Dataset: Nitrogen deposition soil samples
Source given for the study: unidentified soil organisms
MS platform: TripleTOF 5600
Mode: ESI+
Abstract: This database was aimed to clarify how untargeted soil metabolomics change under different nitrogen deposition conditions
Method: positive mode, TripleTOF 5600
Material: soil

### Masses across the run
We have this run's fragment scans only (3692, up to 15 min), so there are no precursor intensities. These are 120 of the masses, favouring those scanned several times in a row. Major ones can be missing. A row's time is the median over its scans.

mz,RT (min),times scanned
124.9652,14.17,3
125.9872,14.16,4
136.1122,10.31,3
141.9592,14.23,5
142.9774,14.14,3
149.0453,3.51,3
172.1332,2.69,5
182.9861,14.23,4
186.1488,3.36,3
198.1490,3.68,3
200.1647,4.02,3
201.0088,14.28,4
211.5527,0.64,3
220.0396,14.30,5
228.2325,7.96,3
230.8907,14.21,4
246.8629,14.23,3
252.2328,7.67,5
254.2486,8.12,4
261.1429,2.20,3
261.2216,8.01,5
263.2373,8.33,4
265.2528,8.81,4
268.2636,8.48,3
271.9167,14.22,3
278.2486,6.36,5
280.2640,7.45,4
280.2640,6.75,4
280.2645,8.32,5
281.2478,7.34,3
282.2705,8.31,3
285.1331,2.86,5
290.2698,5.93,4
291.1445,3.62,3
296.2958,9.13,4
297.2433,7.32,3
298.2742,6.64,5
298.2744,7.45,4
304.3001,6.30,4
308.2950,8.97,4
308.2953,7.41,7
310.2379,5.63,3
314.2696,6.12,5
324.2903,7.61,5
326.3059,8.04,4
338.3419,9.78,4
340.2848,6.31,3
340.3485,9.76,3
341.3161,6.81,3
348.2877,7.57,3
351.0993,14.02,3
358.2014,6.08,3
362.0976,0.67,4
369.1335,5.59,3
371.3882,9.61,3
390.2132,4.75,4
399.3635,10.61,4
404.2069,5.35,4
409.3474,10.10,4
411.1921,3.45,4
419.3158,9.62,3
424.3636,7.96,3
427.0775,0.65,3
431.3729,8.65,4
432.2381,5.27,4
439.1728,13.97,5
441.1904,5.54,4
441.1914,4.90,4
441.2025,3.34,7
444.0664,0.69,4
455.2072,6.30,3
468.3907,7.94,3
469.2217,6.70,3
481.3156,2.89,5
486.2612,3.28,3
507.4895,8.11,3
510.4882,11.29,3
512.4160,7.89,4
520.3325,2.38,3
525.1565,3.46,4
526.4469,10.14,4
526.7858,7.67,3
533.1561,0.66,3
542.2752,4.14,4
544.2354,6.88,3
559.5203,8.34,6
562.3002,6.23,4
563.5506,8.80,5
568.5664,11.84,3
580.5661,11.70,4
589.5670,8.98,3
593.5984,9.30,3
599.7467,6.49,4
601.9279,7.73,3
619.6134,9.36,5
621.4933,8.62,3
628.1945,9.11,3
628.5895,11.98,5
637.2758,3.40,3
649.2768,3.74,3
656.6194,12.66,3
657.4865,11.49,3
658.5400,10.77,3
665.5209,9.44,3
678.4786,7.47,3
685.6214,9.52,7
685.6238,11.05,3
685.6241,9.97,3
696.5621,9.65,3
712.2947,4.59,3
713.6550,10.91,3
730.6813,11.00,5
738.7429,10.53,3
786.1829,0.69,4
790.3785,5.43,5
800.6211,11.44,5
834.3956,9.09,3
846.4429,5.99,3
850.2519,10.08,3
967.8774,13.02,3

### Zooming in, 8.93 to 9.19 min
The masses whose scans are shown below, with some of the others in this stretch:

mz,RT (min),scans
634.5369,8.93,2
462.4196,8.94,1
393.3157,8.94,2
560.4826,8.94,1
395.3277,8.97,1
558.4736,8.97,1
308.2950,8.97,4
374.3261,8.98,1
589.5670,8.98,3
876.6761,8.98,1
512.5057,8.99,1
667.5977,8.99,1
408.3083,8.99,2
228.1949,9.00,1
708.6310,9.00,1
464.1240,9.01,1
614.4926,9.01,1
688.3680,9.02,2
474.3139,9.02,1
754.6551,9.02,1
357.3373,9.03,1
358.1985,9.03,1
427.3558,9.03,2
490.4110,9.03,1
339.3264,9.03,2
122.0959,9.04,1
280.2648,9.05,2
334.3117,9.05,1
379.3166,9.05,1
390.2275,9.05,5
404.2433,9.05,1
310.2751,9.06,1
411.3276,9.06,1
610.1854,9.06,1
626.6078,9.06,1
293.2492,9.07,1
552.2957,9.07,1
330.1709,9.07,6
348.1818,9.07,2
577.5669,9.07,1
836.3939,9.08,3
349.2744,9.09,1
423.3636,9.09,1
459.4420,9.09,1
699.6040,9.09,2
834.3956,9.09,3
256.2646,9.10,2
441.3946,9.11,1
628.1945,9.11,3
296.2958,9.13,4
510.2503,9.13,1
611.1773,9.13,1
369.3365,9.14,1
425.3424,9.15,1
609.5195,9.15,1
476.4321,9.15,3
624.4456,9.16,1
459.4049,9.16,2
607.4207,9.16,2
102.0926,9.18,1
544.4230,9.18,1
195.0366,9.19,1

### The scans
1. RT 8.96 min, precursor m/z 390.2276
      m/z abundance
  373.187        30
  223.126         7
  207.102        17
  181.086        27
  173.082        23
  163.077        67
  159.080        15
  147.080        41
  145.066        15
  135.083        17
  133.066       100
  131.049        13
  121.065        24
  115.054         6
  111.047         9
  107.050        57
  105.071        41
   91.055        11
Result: Ion formula C22H32NO5+; adduct and structure open. Confidence 0.99.
Assigned peaks:
  91.055: C7H7+
  105.071: C8H9+
  107.050: C7H7O+
  115.054: C9H7+
  121.065: C8H9O+
  131.049: C9H7O+
  133.066: C9H9O+
  145.066: C10H9O+
  147.080: C10H11O+
  159.080: C11H11O+
  163.077: C10H11O2+
  173.082: C8H13O4+
  181.086: C10H13O3+
  207.102: C12H15O3+ (loss of C10H17NO2)

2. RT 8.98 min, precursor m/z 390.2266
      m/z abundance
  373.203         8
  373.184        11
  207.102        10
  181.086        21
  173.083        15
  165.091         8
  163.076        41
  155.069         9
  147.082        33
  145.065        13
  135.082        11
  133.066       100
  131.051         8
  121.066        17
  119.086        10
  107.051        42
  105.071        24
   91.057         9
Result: Ion formula C22H32NO5+; adduct and structure open. Confidence 0.99.
Assigned peaks:
  105.071: C8H9+
  107.051: C7H7O+
  119.086: C9H11+
  121.066: C8H9O+
  131.051: C9H7O+
  133.066: C9H9O+
  135.082: C9H11O+
  145.065: C10H9O+
  147.082: C10H11O+
  163.076: C10H11O2+
  165.091: C10H13O2+
  181.086: C10H13O3+
  207.102: C12H15O3+ (loss of C10H17NO2)
  373.203: C22H29O5+ (loss of NH3)

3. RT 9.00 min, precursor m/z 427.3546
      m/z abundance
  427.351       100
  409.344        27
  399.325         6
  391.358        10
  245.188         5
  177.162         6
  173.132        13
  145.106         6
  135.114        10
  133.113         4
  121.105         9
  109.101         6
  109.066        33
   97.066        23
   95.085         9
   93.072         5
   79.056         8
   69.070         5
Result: Formula only (level 4): ion C24H47N2O4+; adduct uncertain.
Assigned peaks:
  69.070: C5H9+
  79.056: C6H7+
  95.085: C7H11+
  97.066: C6H9O+
  109.066: C7H9O+
  109.101: C8H13+
  135.114: C5H15N2O2+
  173.132: C13H17+
  177.162: C8H21N2O2+
  245.188: C12H25N2O3+ (loss of C12H22O)
  399.325: C22H43N2O4+ (loss of C2H4)
  409.344: C24H45N2O3+ (loss of H2O)
  427.351: C24H47N2O4+ (precursor)

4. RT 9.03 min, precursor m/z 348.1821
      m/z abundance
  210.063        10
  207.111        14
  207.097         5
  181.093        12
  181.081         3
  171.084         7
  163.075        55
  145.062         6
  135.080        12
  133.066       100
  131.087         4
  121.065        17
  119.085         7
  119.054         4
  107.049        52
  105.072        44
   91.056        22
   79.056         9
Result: Ion C19H26NO5+, likely [M+NH4]+ of C19H22O5; structure open. Confidence 0.73.
Candidates for C19H22O5 [M+NH4]+, with the chance of each:
  OCC(O)COc1ccc(Cc2ccc(OCC3CO3)cc2)cc1 0.13
  OCC(O)COc1ccccc1Cc1ccccc1OCC1CO1 0.06
  OCC(O)COc1ccccc1Cc1ccc(OCC2CO2)cc1 0.05
  not listed 0.76
Assigned peaks:
  79.056: C6H7+
  105.072: C8H9+
  107.049: C7H7O+
  119.085: C9H11+
  121.065: C8H9O+
  133.066: C9H9O+
  135.080: C9H11O+
  163.075: C10H11O2+ (loss of C9H15NO3)

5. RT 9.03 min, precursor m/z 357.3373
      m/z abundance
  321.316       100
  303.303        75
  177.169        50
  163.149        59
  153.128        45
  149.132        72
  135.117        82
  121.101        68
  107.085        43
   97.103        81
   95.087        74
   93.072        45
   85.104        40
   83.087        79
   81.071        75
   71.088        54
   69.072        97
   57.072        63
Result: Ion C22H45O3+, likely [M+H]+ of C22H44O3; structure open. A better scan would help confirm this. Confidence 0.89.
Candidates for C22H44O3 [M+H]+, with the chance of each:
  22-hydroxydocosanoate, O=C(O)CCCCCCCCCCCCCCCCCCCCCO 0.25
  9-hydroxydocosanoic acid, CCCCCCCCCCCCCC(O)CCCCCCCC(=O)O 0.03
  not listed 0.72
Assigned peaks:
  81.071: C6H9+
  83.087: C6H11+
  95.087: C7H11+
  97.103: C7H13+
  107.085: C8H11+
  121.101: C9H13+
  135.117: C10H15+
  149.132: C11H17+
  153.128: C10H17O+
  163.149: C12H19+
  303.303: C22H39+ (loss of 3 H2O)
  321.316: C22H41O+ (loss of 2 H2O)

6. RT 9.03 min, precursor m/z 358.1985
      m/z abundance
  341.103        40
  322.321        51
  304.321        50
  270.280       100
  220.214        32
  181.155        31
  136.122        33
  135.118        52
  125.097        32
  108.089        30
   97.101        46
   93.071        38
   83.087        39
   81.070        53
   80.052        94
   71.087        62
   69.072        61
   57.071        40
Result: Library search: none. Formula: undetermined. Fragments with one fitting formula: 135.118 C10H15+, 97.101 C7H13+, 93.071 C7H9+, 81.070 C6H9+, 71.087 C5H11+, 57.071 C4H9+.

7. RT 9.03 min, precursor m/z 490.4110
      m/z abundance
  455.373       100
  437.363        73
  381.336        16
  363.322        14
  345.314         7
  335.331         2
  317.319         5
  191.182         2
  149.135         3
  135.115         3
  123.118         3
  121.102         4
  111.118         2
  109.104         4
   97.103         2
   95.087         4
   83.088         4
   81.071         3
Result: Tentatively the lipid MG 24:1;O2 (C27H52O6, [M+NH4]+). Confidence 0.54.
Assigned peaks:
  95.087: C7H11+
  345.314: C24H41O+
  381.336: C24H45O3+
  437.363: C27H49O4+ (loss of 2 H2O + NH3)
  455.373: C27H51O5+ (loss of H2O + NH3)

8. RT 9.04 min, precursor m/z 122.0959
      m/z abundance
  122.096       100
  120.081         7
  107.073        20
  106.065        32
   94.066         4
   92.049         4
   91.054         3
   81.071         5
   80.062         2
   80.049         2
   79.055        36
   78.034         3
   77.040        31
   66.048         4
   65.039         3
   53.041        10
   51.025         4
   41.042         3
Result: Ion C8H12N+, likely [M+H]+ of C8H11N; structure open. Confidence 0.95. Likely class: Pyridines and derivatives.
Candidates for C8H11N [M+H]+, with the chance of each:
  2,4,6-Trimethylpyridine, Cc1cc(C)nc(C)c1 0.29
  2,3,6-trimethylpyridine, Cc1ccc(C)c(C)n1 0.06
  not listed 0.65
Assigned peaks:
  65.039: C5H5+ (loss of C3H7N)
  77.040: C6H5+ (loss of C2H7N)
  78.034: C5H4N+ (loss of C3H8)
  79.055: C6H7+ (loss of C2H5N)
  80.049: C5H6N+ (loss of C3H6)
  81.071: C6H9+ (loss of C2H3N)
  91.054: C7H7+ (loss of CH5N)
  92.049: C6H6N+ (loss of C2H6)
  94.066: C6H8N+ (loss of C2H4)
  106.065: C7H8N+ (loss of CH4)
  122.096: C8H12N+ (precursor)

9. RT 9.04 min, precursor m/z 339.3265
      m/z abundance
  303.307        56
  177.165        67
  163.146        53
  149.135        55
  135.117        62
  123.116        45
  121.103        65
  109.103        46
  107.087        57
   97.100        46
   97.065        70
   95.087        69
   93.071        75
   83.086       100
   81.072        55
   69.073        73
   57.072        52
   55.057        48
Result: Elutes with scan 5, and the two masses fit one molecule, C22H44O3, as [M+H]+ there and [M+H-H2O]+ here. So this ion is probably C22H43O2+.
Assigned peaks:
  83.086: C6H11+
  93.071: C7H9+
  97.065: C6H9O+
  97.100: C7H13+
  107.087: C8H11+
  109.103: C8H13+
  121.103: C9H13+
  123.116: C9H15+
  135.117: C10H15+
  177.165: C13H21+
  303.307: C22H39+ (loss of 2 H2O)

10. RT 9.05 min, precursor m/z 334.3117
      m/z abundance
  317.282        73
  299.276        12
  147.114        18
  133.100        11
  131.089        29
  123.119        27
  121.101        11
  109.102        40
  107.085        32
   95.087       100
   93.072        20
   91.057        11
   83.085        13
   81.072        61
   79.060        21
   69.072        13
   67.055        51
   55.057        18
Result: Ion formula C22H40NO+; adduct and structure open. Confidence 1.00.
Assigned peaks:
  67.055: C5H7+
  83.085: C6H11+
  95.087: C7H11+
  107.085: C8H11+
  109.102: C8H13+
  121.101: C9H13+
  299.276: C22H35+ (loss of H2O + NH3)
  317.282: C22H37O+ (loss of NH3)

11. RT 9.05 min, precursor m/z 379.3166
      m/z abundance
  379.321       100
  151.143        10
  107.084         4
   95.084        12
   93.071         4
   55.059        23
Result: Elutes with scan 5, and the two masses fit one molecule, C22H44O3, as [M+H]+ there and [M+Na]+ here. So this ion is probably C22H44NaO3+.

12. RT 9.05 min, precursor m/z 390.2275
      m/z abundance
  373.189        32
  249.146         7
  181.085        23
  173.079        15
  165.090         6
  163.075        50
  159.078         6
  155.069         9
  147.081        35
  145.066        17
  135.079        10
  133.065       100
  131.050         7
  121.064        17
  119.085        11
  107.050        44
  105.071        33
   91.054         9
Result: Ion formula C22H32NO5+; adduct and structure open. Confidence 0.99.
Assigned peaks:
  91.054: C7H7+
  105.071: C8H9+
  107.050: C7H7O+
  119.085: C9H11+
  121.064: C8H9O+
  131.050: C9H7O+
  133.065: C9H9O+
  145.066: C10H9O+
  147.081: C10H11O+
  155.069: C8H11O3+
  163.075: C10H11O2+
  181.085: C10H13O3+

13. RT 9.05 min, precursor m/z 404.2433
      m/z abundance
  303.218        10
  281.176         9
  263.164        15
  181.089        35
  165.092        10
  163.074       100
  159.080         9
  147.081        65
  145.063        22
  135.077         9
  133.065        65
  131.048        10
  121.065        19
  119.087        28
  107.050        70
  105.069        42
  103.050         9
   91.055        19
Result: Ion C23H34NO5+, likely [M+H]+ of C23H33NO5; structure open. Confidence 0.88.
Assigned peaks:
  91.055: C7H7+
  107.050: C7H7O+
  119.087: C9H11+
  121.065: C8H9O+
  133.065: C9H9O+
  147.081: C10H11O+
  159.080: C11H11O+
  163.074: C10H11O2+
  165.092: C10H13O2+
  263.164: C16H23O3+ (loss of C7H11NO2)
  281.176: C16H25O4+ (loss of C7H9NO)

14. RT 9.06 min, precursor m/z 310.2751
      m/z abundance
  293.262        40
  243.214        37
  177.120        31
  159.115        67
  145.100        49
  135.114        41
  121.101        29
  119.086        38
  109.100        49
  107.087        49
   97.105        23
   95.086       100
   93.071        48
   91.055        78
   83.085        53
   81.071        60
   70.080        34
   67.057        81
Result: Ion formula C19H36NO2+; adduct and structure open. Confidence 1.00.
Assigned peaks:
  81.071: C6H9+
  83.085: C6H11+
  91.055: C7H7+
  93.071: C7H9+
  95.086: C7H11+
  107.087: C8H11+
  109.100: C8H13+
  119.086: C9H11+
  121.101: C9H13+ (loss of C10H23NO2)
  145.100: C11H13+
  243.214: C18H27+

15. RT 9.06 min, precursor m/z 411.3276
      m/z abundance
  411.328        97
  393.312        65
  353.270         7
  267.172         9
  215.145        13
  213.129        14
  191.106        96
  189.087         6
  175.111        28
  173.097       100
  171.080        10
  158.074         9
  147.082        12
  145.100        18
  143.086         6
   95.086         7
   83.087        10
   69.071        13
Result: Ion formula C28H43O2+; adduct and structure open. Confidence 1.00.
Candidates, with the chance of each:
  Ergosterol peroxide, CC(C)C(C)C=CC(C)C1CCC2C1(C)CCC1C23C=CC2(CC(O)CCC12C)OO3 as [M+H-H2O]+ 0.26
  C=C(CCC(C)C1CCC2C3=C(CCC21C)C1(C)CCC(O)CC1=CC3=O)C(C)C as [M+H]+ (in silico) 0.12
  not listed 0.62
Assigned peaks:
  69.071: C5H9+
  83.087: C6H11+
  95.086: C7H11+
  143.086: C11H11+
  145.100: C11H13+
  147.082: C10H11O+
  171.080: C12H11O+
  173.097: C12H13O+
  175.111: C12H15O+
  191.106: C12H15O2+
  213.129: C15H17O+ (loss of C13H26O)
  215.145: C15H19O+ (loss of C13H24O)
  411.328: C28H43O2+ (precursor)

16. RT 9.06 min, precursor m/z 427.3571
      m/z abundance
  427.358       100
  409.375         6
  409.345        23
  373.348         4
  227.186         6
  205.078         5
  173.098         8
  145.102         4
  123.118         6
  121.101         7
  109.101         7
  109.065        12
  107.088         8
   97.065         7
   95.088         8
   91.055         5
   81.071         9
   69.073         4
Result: Ion formula C29H47O2+; adduct and structure open. Confidence 0.97.
Candidates for C29H46O2 [M+H]+, with the chance of each:
  CC(C)=CCCC(C)C1CCC2C3=C(CCC21C)C1(C)CCC(O)C(C)(C=O)C1CC3 0.19
  zymosterol intermediate 1c, CC(=O)C1C(O)CCC2(C)C3=C(CCC12)C1CCC(C(C)CCC=C(C)C)C1(C)CC3 0.04
  not listed 0.77
Assigned peaks:
  81.071: C6H9+
  91.055: C7H7+
  97.065: C6H9O+
  109.065: C7H9O+
  109.101: C8H13+
  121.101: C9H13+
  123.118: C9H15+
  145.102: C11H13+
  173.098: C12H13O+
  373.348: C26H45O+ (loss of C3H2O)
  409.345: C29H45O+ (loss of H2O)
  427.358: C29H47O2+ (precursor)

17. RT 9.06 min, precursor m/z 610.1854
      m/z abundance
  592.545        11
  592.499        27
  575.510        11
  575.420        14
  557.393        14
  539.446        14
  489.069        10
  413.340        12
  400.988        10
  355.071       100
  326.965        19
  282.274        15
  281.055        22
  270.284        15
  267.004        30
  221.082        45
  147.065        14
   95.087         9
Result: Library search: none. Formula: undetermined. Fragments with one fitting formula: 95.087 C7H11+.

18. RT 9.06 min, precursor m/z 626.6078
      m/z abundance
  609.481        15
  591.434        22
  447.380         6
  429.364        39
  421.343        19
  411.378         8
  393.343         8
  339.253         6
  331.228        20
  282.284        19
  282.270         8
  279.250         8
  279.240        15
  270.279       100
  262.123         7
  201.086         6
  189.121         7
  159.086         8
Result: Tentative composition C39H80NO4+.

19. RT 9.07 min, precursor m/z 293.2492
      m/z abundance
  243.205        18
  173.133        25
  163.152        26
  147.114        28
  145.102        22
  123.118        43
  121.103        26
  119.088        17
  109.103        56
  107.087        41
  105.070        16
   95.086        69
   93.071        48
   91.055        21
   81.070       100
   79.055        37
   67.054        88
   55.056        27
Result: Tentatively the lipid FA 18:3 methyl ester (C19H32O2, [M+H]+). Confidence 0.83.
Assigned peaks:
  67.054: C5H7+
  79.055: C6H7+
  81.070: C6H9+
  91.055: C7H7+
  93.071: C7H9+
  95.086: C7H11+ (loss of C12H22O2)
  105.070: C8H9+ (loss of C11H24O2)
  107.087: C8H11+ (loss of C11H22O2)
  109.103: C8H13+ (loss of C11H20O2)
  121.103: C9H13+ (loss of C10H20O2)
  123.118: C9H15+ (loss of C10H18O2)
  145.102: C11H13+

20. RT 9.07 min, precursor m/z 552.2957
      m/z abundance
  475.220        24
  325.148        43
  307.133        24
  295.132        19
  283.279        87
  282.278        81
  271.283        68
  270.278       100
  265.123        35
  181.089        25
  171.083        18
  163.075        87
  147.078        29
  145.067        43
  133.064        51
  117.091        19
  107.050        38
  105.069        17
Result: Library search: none. Formula: undetermined.

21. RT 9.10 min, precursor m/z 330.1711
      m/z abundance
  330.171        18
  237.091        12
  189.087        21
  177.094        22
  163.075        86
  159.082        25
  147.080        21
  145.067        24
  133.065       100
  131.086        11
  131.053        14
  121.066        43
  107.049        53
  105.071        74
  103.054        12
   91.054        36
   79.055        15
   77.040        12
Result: Level 3: C19H20O4 | [M+NH4]+ | 2,2`-{Methylenebis[(4,1-phenylene)oxymethylene]}bis(oxirane) or isomer | c1cc(OCC2CO2)ccc1Cc1ccc(OCC2CO2)cc1.
Assigned peaks:
  77.040: C6H5+
  79.055: C6H7+
  91.054: C7H7+
  103.054: C8H7+
  107.049: C7H7O+
  121.066: C8H9O+
  133.065: C9H9O+ (loss of C10H15NO3)
  145.067: C10H9O+ (loss of C9H15NO3)
  147.080: C10H11O+ (loss of C9H13NO3)
  159.082: C11H11O+ (loss of C8H13NO3)
  163.075: C10H11O2+ (loss of C9H13NO2)
  237.091: C16H13O2+
  330.171: C19H24NO4+ (precursor)

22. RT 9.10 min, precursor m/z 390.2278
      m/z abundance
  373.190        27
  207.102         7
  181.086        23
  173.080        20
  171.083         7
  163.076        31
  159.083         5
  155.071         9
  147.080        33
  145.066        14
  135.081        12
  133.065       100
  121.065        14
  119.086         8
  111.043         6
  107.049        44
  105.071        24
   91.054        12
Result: Ion formula C22H32NO5+; adduct and structure open. Confidence 0.99.
Assigned peaks:
  91.054: C7H7+
  105.071: C8H9+
  107.049: C7H7O+
  111.043: C6H7O2+
  119.086: C9H11+
  121.065: C8H9O+
  133.065: C9H9O+
  135.081: C9H11O+
  145.066: C10H9O+
  147.080: C10H11O+
  155.071: C8H11O3+
  163.076: C10H11O2+
  173.080: C8H13O4+
  181.086: C10H13O3+
  207.102: C12H15O3+ (loss of C10H17NO2)

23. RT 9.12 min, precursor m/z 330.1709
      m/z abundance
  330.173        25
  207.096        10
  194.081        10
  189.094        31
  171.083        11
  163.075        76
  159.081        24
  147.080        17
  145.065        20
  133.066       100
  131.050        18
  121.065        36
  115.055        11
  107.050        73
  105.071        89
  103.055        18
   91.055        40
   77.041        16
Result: C19H20O4, [M+NH4]+: 2,2`-{Methylenebis[(4,1-phenylene)oxymethylene]}bis(oxirane) or an isomer (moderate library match). c1(OCC2CO2)ccc(Cc2ccc(OCC3CO3)cc2)cc1.
Assigned peaks:
  91.055: C7H7+
  103.055: C8H7+
  107.050: C7H7O+
  115.055: C9H7+
  121.065: C8H9O+
  133.066: C9H9O+ (loss of C10H15NO3)
  145.065: C10H9O+ (loss of C9H15NO3)
  147.080: C10H11O+ (loss of C9H13NO3)
  159.081: C11H11O+ (loss of C8H13NO3)
  163.075: C10H11O2+ (loss of C9H13NO2)
  330.173: C19H24NO4+ (precursor)

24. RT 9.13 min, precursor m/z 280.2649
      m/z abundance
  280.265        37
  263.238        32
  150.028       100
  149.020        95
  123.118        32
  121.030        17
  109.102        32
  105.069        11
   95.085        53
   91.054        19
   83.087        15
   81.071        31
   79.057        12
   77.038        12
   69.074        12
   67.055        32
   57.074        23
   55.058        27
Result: Tentative composition C18H34NO+.

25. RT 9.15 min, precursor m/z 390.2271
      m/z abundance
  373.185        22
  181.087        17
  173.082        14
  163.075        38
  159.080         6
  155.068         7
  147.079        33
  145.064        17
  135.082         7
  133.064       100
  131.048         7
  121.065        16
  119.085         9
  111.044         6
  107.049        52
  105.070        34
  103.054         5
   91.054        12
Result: Ion formula C22H32NO5+; adduct and structure open. Confidence 0.99.
Assigned peaks:
  91.054: C7H7+
  103.054: C8H7+
  105.070: C8H9+
  107.049: C7H7O+
  111.044: C6H7O2+
  119.085: C9H11+
  121.065: C8H9O+
  133.064: C9H9O+
  135.082: C9H11O+
  145.064: C10H9O+
  159.080: C11H11O+
  163.075: C10H11O2+
  173.082: C8H13O4+
  181.087: C10H13O3+

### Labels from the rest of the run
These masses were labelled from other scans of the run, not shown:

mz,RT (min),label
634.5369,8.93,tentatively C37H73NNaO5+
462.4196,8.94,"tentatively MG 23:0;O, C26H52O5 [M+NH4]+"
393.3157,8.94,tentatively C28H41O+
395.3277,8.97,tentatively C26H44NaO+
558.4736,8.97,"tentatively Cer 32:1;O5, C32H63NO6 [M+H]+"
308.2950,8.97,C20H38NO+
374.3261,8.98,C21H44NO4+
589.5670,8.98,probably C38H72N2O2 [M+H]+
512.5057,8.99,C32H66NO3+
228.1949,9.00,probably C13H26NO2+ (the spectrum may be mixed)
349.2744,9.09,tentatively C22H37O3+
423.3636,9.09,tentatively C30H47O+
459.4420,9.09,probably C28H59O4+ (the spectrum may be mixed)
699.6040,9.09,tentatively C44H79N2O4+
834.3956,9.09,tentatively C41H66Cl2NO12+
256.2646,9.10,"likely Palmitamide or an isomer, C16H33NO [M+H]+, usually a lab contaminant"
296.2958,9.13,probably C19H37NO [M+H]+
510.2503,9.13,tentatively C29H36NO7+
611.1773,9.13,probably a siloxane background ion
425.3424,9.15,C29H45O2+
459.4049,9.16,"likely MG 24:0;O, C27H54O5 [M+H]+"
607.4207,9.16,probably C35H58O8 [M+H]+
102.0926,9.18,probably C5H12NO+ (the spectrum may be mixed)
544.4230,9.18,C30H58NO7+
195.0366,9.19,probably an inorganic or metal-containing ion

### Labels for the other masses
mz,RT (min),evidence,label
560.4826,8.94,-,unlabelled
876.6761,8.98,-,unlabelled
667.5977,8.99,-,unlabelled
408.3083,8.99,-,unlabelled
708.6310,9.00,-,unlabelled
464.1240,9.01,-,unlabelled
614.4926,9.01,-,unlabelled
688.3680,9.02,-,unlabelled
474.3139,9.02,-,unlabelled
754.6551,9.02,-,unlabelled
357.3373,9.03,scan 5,probably C22H44O3 [M+H]+
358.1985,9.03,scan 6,unlabelled
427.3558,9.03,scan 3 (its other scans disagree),C24H47N2O4+
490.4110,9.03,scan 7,"tentatively MG 24:1;O2, C27H52O6 [M+NH4]+"
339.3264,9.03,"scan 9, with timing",probably [M+H-H2O]+ of the molecule that gives 357.3373 (C22H44O3)
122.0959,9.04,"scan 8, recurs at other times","probably C8H11N [M+H]+ (perhaps background, or a peak's tail)"
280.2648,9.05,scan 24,tentatively C18H34NO+
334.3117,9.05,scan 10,C22H40NO+
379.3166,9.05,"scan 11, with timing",probably [M+Na]+ of the molecule that gives 357.3373 (C22H44O3)
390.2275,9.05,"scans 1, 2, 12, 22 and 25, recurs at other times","C22H32NO5+ (perhaps background, or a peak's tail)"
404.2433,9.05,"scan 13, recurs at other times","probably C23H33NO5 [M+H]+ (perhaps background, or a peak's tail)"
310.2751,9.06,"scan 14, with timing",probably [M+NH4]+ of the molecule that gives 293.2492 (tentatively FA 18:3 methyl ester)
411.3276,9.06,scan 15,C28H43O2+
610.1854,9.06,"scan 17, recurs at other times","unlabelled (perhaps background, or a peak's tail)"
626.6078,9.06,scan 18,tentatively C39H80NO4+
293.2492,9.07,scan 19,"tentatively FA 18:3 methyl ester, C19H32O2 [M+H]+"
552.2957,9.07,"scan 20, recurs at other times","unlabelled (perhaps background, or a peak's tail)"
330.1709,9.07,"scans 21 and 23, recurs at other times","tentatively 2,2`-{Methylenebis[(4,1-phenylene)oxymethylene]}bis(oxirane) or an isomer, C19H20O4 [M+NH4]+, usually a lab contaminant (perhaps background, or a peak's tail)"
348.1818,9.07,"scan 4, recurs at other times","probably C19H22O5 [M+NH4]+ (perhaps background, or a peak's tail)"
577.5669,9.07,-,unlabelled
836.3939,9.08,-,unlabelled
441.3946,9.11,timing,probably [M+H-H2O]+ of the molecule that gives 459.4049 (likely MG 24:0;O)
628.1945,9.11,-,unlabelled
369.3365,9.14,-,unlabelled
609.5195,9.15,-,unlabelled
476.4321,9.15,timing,probably [M+NH4]+ of the molecule that gives 459.4049 (likely MG 24:0;O)
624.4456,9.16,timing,probably [M+NH4]+ of the molecule that gives 607.4207 (C35H58O8)

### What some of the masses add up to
- At 9.03 min, 3 masses probably come from one molecule, C22H44O3: 357.3373 [M+H]+, 379.3166 [M+Na]+ and 339.3264 [M+H-H2O]+.
- At 9.07 min, 2 masses probably come from one molecule, tentatively FA 18:3 methyl ester (C19H32O2): 293.2492 [M+H]+ and 310.2751 [M+NH4]+.
- At 9.16 min, 3 masses probably come from one molecule, likely MG 24:0;O (C27H54O5): 459.4049 [M+H]+, 476.4321 [M+NH4]+ and 441.3946 [M+H-H2O]+.
- At 9.16 min, 2 masses probably come from one molecule, C35H58O8: 607.4207 [M+H]+ and 624.4456 [M+NH4]+.